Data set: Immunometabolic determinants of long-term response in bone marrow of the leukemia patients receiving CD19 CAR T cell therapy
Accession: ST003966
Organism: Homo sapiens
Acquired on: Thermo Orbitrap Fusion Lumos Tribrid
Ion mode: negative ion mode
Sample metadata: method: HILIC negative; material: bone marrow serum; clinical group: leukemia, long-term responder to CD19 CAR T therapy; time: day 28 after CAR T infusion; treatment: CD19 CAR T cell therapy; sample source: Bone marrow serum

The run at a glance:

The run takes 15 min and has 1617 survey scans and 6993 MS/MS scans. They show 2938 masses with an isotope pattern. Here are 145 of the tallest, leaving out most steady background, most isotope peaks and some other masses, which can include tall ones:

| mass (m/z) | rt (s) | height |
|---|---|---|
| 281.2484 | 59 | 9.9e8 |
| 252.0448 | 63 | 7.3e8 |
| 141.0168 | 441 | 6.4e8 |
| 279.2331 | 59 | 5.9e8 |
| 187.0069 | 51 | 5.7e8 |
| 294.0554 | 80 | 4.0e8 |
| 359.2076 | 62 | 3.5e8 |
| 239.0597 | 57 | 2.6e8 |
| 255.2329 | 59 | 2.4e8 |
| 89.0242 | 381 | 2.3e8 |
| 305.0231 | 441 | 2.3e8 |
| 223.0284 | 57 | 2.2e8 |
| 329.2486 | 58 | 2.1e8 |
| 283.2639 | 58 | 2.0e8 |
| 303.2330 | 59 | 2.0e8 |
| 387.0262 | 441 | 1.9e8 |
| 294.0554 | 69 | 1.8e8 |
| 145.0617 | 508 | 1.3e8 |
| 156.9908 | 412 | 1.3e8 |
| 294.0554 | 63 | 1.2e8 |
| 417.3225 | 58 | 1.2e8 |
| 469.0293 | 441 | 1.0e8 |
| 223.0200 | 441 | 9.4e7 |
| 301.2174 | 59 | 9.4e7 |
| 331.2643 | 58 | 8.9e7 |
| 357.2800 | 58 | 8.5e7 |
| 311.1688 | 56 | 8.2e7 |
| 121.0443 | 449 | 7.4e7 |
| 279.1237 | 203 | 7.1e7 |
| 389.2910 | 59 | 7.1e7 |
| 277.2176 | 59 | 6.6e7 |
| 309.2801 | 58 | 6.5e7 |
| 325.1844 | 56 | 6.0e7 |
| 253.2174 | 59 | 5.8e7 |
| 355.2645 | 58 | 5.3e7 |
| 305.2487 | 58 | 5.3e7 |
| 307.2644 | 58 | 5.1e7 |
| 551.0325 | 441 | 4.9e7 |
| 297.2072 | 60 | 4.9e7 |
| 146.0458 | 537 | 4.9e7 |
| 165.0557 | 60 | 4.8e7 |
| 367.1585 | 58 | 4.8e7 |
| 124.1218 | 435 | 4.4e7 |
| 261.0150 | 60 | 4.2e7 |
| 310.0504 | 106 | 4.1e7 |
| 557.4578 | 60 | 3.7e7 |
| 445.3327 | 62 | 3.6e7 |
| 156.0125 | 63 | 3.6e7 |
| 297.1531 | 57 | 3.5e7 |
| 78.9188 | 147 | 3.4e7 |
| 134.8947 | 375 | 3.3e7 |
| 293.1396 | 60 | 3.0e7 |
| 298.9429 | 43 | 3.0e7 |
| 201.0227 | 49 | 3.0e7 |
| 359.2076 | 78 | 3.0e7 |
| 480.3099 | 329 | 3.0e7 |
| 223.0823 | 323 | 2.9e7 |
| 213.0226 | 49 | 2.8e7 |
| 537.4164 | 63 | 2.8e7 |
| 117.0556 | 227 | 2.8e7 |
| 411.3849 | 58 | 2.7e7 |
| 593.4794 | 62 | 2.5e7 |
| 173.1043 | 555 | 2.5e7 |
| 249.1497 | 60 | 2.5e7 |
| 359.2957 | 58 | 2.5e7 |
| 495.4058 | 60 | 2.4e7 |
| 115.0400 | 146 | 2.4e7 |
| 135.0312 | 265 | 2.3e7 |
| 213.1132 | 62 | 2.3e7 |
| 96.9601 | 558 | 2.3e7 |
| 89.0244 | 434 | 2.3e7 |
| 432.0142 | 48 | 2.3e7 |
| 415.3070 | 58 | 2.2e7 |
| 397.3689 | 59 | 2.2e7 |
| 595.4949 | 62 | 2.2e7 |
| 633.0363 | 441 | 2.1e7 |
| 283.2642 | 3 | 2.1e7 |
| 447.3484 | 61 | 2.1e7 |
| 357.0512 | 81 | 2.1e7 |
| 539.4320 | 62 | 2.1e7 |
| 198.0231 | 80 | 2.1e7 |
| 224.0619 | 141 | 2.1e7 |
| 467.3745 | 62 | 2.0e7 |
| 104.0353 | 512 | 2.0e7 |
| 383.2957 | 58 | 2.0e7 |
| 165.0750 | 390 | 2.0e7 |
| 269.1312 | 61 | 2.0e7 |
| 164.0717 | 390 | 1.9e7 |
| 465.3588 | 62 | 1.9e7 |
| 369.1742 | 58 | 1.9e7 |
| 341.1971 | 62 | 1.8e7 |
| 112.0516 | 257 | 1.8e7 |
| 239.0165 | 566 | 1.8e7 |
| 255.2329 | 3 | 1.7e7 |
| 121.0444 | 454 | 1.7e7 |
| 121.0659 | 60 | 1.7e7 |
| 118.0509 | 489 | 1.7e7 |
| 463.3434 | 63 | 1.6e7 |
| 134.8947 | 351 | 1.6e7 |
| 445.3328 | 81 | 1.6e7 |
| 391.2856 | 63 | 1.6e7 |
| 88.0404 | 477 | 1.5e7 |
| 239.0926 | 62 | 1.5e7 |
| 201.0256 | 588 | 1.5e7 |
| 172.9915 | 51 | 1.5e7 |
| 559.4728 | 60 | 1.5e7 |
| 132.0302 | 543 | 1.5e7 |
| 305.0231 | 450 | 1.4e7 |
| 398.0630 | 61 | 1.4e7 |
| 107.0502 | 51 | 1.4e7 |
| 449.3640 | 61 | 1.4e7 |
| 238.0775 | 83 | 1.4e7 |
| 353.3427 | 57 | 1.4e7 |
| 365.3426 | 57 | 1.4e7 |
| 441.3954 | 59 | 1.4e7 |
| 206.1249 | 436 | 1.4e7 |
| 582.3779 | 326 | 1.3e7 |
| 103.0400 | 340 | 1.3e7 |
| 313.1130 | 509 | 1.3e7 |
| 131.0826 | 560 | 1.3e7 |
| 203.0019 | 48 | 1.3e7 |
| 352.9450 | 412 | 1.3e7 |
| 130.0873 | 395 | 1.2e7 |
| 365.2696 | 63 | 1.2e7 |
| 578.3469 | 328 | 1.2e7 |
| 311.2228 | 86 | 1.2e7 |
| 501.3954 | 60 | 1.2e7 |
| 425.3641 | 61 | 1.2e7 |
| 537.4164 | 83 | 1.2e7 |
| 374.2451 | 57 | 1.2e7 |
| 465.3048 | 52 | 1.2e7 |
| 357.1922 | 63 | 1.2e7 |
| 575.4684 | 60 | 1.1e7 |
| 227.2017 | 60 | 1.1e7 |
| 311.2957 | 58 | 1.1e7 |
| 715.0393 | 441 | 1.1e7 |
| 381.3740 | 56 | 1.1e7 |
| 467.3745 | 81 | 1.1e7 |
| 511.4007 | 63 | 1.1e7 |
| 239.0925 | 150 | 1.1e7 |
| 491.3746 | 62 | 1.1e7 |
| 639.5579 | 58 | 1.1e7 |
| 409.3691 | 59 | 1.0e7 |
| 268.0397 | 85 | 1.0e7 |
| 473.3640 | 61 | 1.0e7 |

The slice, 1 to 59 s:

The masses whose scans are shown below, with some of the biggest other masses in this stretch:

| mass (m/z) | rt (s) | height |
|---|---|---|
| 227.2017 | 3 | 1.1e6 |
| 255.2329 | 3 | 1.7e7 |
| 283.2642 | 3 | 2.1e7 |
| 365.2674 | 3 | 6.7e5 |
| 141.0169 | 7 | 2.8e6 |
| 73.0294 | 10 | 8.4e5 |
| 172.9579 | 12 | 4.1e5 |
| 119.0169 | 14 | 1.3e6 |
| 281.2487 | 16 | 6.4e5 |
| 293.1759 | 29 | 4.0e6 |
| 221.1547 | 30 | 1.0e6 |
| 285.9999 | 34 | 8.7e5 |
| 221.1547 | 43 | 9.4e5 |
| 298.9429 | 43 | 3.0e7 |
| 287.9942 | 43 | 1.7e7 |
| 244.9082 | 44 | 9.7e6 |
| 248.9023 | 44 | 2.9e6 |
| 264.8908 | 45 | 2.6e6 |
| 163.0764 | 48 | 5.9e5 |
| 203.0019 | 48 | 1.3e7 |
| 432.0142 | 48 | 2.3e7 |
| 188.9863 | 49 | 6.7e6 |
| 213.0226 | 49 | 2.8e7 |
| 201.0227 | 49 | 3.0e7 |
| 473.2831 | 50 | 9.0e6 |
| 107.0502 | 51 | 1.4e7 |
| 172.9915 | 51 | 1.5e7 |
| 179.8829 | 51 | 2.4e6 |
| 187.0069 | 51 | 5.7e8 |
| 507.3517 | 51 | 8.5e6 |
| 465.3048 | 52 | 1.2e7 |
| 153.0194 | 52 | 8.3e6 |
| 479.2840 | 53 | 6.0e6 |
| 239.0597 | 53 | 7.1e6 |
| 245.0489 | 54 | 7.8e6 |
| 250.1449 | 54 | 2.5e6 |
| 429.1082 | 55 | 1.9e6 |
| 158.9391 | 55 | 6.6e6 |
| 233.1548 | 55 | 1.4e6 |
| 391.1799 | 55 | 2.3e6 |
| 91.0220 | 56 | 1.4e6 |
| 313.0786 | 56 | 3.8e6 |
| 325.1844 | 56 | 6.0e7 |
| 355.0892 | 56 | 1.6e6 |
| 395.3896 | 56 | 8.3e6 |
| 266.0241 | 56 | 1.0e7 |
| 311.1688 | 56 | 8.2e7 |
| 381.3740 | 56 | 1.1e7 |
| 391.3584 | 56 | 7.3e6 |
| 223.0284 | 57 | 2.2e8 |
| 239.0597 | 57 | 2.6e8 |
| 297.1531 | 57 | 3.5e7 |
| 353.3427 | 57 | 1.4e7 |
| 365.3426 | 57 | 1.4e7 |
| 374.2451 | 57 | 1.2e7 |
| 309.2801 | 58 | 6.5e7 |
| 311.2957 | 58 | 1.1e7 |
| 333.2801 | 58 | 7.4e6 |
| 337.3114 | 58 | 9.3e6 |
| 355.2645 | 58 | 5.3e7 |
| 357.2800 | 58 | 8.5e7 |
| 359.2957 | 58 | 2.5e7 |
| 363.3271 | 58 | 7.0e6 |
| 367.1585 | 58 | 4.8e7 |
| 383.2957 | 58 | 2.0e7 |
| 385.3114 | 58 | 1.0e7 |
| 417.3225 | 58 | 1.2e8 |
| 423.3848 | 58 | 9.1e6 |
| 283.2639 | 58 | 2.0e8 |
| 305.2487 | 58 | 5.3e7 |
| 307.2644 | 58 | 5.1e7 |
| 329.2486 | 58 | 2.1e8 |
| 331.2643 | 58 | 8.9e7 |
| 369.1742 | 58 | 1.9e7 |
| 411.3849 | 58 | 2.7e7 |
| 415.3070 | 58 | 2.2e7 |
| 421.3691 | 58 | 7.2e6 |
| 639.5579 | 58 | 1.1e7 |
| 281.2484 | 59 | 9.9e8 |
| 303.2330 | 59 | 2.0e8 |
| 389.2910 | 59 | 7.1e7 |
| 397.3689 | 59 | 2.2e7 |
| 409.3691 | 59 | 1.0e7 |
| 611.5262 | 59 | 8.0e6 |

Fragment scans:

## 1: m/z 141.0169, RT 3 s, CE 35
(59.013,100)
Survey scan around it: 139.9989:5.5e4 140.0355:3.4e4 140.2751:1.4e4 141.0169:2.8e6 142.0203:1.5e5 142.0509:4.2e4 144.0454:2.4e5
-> The ion is C4H6NaO4-. Another ion of the same compound would help confirm this.
Peaks: 59.013: C2H3O2- (C2H3NaO2 lost)

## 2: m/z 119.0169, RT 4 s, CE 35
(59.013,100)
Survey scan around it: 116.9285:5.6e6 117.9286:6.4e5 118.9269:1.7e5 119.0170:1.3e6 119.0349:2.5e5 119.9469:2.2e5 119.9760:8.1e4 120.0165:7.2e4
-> Ion formula probably C4H7O2S-. Another ion of the same compound would help confirm this.
Peaks: 59.013: C2H3O2- (C2H4S lost)

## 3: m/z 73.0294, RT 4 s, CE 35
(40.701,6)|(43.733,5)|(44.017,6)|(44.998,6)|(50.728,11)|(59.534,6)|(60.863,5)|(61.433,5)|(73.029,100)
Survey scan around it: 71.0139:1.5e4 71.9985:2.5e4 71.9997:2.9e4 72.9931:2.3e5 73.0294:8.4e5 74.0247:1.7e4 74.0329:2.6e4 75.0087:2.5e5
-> The ion is C3H5O2-. A better scan would help confirm this.

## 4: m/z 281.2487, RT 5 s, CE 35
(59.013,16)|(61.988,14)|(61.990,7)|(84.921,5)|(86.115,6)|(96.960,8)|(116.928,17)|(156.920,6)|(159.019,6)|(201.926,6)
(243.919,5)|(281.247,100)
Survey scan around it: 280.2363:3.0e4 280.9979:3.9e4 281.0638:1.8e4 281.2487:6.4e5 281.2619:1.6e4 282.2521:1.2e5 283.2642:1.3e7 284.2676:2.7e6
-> Ion formula probably C18H33O2-. A better scan would help confirm this.

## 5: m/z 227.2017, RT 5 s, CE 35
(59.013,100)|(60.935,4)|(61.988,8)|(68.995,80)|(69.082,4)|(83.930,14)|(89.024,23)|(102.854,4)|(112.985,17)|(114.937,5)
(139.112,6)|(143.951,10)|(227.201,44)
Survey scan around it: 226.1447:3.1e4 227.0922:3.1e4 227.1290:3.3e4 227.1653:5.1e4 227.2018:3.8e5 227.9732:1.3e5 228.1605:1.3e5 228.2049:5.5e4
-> C14H27O2-; most likely C14H28O2 as [M-H]-. No structure assigned.

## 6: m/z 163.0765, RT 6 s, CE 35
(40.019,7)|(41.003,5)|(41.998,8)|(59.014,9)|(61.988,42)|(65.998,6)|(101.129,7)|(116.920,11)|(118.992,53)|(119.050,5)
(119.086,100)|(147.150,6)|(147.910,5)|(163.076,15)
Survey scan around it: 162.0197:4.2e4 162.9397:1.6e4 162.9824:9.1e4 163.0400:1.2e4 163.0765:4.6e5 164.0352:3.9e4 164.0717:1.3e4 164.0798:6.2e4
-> The ion is C10H11O2-.

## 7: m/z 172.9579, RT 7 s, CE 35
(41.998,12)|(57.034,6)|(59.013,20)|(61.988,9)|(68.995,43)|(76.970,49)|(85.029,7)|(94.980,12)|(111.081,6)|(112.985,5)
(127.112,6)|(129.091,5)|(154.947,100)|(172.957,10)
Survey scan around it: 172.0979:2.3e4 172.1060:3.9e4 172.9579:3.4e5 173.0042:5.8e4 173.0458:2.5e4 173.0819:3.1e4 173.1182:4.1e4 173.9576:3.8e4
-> Likely inorganic or metal-containing ion.

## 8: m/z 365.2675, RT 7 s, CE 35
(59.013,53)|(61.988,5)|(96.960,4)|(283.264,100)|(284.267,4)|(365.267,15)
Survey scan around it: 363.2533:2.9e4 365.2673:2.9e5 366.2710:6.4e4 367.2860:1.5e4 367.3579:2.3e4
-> Low-mass fragments fit 59.013 C2H3O2-. Formula candidates: C20H36F3O2- 0.17.

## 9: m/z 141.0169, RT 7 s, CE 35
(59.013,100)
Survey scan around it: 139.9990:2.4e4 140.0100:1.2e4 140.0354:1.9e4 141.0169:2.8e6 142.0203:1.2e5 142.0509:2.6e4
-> The ion is C4H6NaO4-. Another ion of the same compound would help confirm this.
Peaks: 59.013: C2H3O2- (C2H3NaO2 lost)

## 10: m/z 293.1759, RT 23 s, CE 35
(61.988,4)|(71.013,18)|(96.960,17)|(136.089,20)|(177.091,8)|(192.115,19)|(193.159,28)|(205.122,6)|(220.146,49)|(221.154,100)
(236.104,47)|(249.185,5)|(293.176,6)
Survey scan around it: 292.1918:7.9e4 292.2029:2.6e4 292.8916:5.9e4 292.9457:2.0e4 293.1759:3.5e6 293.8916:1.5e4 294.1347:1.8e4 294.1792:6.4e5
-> [M-H]- of C17H26O4; probably CC(C)(C)C1=CC(O)(CCC(=O)O)C=C(C(C)(C)C)C1=O or a near isomer. Likely class: Prenol lipids.
Peaks: 293.176: C17H25O4- precursor; 249.185: C16H25O2- (CO2 lost); 236.104: C13H16O4-•; 221.154: C14H21O2- (C3H4O2 lost); 220.146: C14H20O2-•; 205.122: C13H17O2- (C4H8O2 lost); 193.159: C13H21O- (C4H4O3 lost); 192.115: C12H16O2-•; 177.091: C11H13O2- (C6H12O2 lost); 136.089: C9H12O-•; 71.013: C3H3O2-
Chance of each structure for C17H26O4 [M-H]-: CC(C)(C)C1=CC(O)(CCC(=O)O)C=C(C(C)(C)C)C1=O, p=48%; something else, p=52%

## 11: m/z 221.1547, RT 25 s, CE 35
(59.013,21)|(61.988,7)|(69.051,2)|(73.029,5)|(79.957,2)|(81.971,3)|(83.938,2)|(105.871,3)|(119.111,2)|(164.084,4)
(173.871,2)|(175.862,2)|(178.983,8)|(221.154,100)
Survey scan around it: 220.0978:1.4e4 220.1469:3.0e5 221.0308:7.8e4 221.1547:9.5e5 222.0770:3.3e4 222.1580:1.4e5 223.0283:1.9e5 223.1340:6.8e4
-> The ion is C14H21O2-. A better scan would help confirm this.

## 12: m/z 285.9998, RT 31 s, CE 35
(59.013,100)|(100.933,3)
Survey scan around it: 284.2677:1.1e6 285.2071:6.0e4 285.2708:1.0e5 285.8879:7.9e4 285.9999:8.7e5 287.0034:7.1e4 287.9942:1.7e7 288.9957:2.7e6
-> Low-mass fragments fit 59.013 C2H3O2-. Formula candidates: C5H10N3O7P2- 0.10; C7H10Cl2N3O5- 0.10.

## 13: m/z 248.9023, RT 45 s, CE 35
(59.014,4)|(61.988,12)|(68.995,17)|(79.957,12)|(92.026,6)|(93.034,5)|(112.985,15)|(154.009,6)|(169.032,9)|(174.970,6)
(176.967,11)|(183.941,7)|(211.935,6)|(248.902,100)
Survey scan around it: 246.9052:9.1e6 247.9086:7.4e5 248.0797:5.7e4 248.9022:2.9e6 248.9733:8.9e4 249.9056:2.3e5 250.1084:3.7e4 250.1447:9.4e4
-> No confident match or formula.

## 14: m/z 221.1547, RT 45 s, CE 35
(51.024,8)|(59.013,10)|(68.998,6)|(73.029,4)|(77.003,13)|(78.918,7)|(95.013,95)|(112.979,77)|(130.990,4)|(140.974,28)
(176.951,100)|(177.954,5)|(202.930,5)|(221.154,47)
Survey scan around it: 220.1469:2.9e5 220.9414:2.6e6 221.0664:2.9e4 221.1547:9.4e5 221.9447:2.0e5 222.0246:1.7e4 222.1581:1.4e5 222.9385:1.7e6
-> C14H21O2-; most likely C14H22O2 as [M-H]-. No structure assigned. Much of the strong signal is not assigned to this ion. The spectrum may be mixed.

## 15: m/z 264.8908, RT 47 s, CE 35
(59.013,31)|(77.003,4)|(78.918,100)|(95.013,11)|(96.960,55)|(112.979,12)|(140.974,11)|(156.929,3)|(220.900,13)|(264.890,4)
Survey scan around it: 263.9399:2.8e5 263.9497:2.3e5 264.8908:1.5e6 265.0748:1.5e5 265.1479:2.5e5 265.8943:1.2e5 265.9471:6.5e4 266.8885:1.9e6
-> Likely inorganic or metal-containing ion.

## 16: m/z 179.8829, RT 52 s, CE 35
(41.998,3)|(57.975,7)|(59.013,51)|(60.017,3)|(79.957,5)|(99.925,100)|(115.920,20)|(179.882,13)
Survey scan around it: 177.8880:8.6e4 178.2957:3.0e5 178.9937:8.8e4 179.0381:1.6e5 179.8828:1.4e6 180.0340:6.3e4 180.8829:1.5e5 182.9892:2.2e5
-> Likely inorganic or metal-containing ion.

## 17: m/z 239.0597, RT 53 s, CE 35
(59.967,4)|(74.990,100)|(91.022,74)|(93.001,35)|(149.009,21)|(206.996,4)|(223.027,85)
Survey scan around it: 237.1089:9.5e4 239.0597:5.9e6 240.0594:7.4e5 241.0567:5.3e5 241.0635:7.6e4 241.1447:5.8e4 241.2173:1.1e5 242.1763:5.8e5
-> Mass differences fit C6H10O4 to 93.001. Formula candidates: C8H15O6S- 0.32.

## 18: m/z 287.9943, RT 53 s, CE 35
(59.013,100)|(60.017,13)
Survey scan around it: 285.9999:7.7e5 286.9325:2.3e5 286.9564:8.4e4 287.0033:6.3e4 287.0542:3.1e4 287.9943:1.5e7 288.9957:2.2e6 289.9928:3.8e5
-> Low-mass fragments fit 59.013 C2H3O2-. Formula candidates: C8H8N3O5P2- 0.09.

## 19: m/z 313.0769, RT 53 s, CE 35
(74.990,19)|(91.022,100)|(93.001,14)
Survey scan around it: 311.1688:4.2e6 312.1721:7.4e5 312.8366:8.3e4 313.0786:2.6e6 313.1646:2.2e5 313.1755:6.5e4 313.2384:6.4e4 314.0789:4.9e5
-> Formula candidates: C15H13N4O2S- 0.29.

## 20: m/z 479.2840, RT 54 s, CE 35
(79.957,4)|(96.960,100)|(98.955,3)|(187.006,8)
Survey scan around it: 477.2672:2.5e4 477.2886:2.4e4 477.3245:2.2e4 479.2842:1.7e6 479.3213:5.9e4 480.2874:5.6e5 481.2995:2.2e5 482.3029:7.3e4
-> C27H43O5S-; most likely C27H44O5S as [M-H]-. No structure assigned. Likely class: Steroids and steroid derivatives. A better scan would help confirm this.
Peaks: 187.006: C7H7O4S-; 96.960: HO4S-
Chance of each structure for C27H44O5S [M-H]-: CC(C)CCCC(C)C1CCC2C3C(=O)C=C4CC(OS(=O)(=O)O)CCC4(C)C3CCC12C, p=10%; CC(CCCC(C)C1CCC2C3=CCC4CC(=O)CCC4(C)C3CCC21C)COS(=O)(=O)O, p=4%; C=C1CCC(O)CC1=CC=C1CCCC2(C)C1CCC2C(C)CCCC(C)(C)OS(=O)(=O)O, p=4%; something else, p=82%

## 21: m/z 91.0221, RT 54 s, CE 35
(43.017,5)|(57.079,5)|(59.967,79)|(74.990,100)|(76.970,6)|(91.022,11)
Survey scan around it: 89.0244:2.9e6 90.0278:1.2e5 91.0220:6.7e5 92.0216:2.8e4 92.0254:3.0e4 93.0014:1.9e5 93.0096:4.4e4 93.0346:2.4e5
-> Formula candidates: C3H7OS- 0.54. Top candidate: [M-H]- of C3H8OS.

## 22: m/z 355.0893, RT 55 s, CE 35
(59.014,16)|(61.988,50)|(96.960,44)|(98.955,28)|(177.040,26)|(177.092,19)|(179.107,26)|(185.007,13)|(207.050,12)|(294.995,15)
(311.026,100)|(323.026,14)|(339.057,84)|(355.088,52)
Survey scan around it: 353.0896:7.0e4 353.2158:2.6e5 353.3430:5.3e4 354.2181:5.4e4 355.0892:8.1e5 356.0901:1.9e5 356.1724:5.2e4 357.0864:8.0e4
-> Low-mass fragments fit 59.014 C2H3O2-. Formula candidates: C13H15N4O8- 0.30.

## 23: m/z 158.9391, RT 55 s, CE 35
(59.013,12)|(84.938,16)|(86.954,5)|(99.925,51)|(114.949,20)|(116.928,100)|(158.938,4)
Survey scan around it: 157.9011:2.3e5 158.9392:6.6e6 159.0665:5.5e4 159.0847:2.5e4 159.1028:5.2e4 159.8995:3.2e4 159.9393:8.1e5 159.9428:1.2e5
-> Likely inorganic or metal-containing ion.

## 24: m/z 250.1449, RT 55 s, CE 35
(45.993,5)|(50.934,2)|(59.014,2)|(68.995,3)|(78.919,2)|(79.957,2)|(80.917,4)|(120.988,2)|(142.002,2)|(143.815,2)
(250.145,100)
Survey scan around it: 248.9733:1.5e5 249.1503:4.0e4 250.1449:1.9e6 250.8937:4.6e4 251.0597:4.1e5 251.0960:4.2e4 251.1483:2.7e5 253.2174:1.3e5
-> Ion formula probably C14H20NO3-.

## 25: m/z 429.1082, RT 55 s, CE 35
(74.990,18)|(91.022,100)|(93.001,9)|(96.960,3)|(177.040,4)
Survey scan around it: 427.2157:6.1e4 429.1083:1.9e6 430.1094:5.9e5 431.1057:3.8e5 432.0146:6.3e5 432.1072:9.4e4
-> Formula candidates: C16H21N4O8S- 0.40.

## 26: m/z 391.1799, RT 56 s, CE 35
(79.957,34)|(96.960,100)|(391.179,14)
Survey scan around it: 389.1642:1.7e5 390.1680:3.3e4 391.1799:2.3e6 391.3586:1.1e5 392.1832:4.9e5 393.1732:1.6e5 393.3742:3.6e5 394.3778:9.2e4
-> C18H31O7S-; most likely C18H32O7S as [M-H]-. No structure assigned.
Peaks: 391.179: C18H31O7S- precursor; 96.960: HO4S-
Chance of each structure for C18H32O7S [M-H]-: CCCCCC(C=CC1OC1CCCCCCCC(=O)O)OS(=O)(=O)O (in silico), p=9%; CCCCCC1OC1C=CC(CCCCCCCC(=O)O)OS(=O)(=O)O (in silico), p=3%; something else, p=88%

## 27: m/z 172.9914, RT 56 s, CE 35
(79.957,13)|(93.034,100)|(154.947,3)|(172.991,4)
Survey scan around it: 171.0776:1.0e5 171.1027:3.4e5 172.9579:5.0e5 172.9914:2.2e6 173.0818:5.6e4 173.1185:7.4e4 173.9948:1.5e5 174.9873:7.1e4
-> The ion is C6H5O4S-.
Peaks: 172.991: C6H5O4S- precursor; 93.034: C6H5O- (SO3 lost)

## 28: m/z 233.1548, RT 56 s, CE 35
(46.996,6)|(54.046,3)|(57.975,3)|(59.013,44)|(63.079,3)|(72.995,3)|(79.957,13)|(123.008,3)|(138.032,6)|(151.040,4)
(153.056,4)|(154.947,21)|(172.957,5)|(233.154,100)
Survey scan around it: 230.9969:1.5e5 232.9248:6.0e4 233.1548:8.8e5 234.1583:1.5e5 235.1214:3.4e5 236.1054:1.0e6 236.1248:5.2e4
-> Ion formula probably C15H21O2-.

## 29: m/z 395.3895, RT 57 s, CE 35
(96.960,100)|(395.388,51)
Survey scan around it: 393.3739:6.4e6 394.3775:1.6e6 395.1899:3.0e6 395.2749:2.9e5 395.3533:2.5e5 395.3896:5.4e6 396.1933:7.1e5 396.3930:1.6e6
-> Ion formula probably C26H51O2-. Another ion of the same compound would help confirm this. Much of the strong signal is not assigned to this ion.

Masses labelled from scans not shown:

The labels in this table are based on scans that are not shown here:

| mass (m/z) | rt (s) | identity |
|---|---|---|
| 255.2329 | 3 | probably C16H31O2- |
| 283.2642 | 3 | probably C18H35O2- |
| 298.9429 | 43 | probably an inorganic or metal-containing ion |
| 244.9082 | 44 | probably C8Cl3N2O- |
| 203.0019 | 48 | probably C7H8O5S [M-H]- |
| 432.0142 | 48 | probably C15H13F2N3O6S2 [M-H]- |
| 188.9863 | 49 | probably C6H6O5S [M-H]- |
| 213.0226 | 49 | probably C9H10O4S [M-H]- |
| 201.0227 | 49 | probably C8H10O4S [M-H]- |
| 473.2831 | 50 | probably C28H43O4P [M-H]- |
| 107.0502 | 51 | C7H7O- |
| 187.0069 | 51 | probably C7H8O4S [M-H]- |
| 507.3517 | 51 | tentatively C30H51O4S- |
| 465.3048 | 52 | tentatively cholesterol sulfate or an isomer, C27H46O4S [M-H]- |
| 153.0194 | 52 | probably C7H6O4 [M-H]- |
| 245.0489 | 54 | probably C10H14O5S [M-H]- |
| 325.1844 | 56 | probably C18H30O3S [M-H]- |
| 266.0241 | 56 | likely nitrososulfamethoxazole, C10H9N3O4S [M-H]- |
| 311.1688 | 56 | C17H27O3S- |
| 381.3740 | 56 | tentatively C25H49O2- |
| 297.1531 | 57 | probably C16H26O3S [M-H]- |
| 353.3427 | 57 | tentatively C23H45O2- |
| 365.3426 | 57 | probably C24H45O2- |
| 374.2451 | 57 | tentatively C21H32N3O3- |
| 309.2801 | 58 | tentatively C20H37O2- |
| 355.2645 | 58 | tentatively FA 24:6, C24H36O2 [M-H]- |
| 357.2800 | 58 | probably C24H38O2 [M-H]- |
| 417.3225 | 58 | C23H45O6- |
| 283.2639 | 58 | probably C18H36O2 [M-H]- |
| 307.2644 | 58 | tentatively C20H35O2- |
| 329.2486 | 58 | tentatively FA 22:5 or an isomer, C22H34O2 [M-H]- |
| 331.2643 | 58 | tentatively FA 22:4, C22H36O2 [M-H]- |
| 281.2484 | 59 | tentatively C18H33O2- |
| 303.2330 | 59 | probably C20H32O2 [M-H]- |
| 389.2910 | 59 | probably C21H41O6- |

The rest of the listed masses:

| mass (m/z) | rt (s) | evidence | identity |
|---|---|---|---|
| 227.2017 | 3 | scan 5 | probably C14H28O2 [M-H]- |
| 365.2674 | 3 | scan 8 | not assigned |
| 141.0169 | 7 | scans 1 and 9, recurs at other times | probably C4H6NaO4- (perhaps background, or a peak's tail) |
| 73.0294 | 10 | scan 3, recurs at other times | probably C3H5O2- (perhaps background, or a peak's tail) |
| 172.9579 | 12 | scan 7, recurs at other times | probably an inorganic or metal-containing ion (perhaps background, or a peak's tail) |
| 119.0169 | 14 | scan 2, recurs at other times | tentatively C4H7O2S- (perhaps background, or a peak's tail) |
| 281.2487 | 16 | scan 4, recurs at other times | tentatively C18H33O2- (perhaps background, or a peak's tail) |
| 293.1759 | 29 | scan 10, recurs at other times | likely CC(C)(C)C1=CC(O)(CCC(=O)O)C=C(C(C)(C)C)C1=O or an isomer, C17H26O4 [M-H]-, usually a lab contaminant (perhaps background, or a peak's tail) |
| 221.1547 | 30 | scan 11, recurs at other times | probably C14H21O2- (perhaps background, or a peak's tail) |
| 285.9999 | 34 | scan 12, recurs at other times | not assigned (perhaps background, or a peak's tail) |
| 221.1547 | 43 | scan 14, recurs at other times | probably C14H22O2 [M-H]- (the spectrum may be mixed) (perhaps background, or a peak's tail) |
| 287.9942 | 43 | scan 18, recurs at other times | not assigned (perhaps background, or a peak's tail) |
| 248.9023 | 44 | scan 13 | not assigned |
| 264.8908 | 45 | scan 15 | probably an inorganic or metal-containing ion |
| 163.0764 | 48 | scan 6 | probably C10H11O2- |
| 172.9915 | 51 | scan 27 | C6H5O4S- |
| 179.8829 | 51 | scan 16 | probably an inorganic or metal-containing ion |
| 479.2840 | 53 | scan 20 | probably C27H44O5S [M-H]- |
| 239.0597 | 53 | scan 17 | not assigned |
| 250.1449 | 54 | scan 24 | tentatively C14H20NO3- |
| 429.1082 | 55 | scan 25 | not assigned |
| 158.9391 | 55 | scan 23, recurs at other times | probably an inorganic or metal-containing ion (perhaps background, or a peak's tail) |
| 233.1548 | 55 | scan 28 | tentatively C15H21O2- |
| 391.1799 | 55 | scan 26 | probably C18H32O7S [M-H]- |
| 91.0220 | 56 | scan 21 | not assigned |
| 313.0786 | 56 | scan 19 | not assigned |
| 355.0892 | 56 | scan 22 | not assigned |
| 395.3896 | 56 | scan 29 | tentatively C26H51O2- (the spectrum may be mixed) |
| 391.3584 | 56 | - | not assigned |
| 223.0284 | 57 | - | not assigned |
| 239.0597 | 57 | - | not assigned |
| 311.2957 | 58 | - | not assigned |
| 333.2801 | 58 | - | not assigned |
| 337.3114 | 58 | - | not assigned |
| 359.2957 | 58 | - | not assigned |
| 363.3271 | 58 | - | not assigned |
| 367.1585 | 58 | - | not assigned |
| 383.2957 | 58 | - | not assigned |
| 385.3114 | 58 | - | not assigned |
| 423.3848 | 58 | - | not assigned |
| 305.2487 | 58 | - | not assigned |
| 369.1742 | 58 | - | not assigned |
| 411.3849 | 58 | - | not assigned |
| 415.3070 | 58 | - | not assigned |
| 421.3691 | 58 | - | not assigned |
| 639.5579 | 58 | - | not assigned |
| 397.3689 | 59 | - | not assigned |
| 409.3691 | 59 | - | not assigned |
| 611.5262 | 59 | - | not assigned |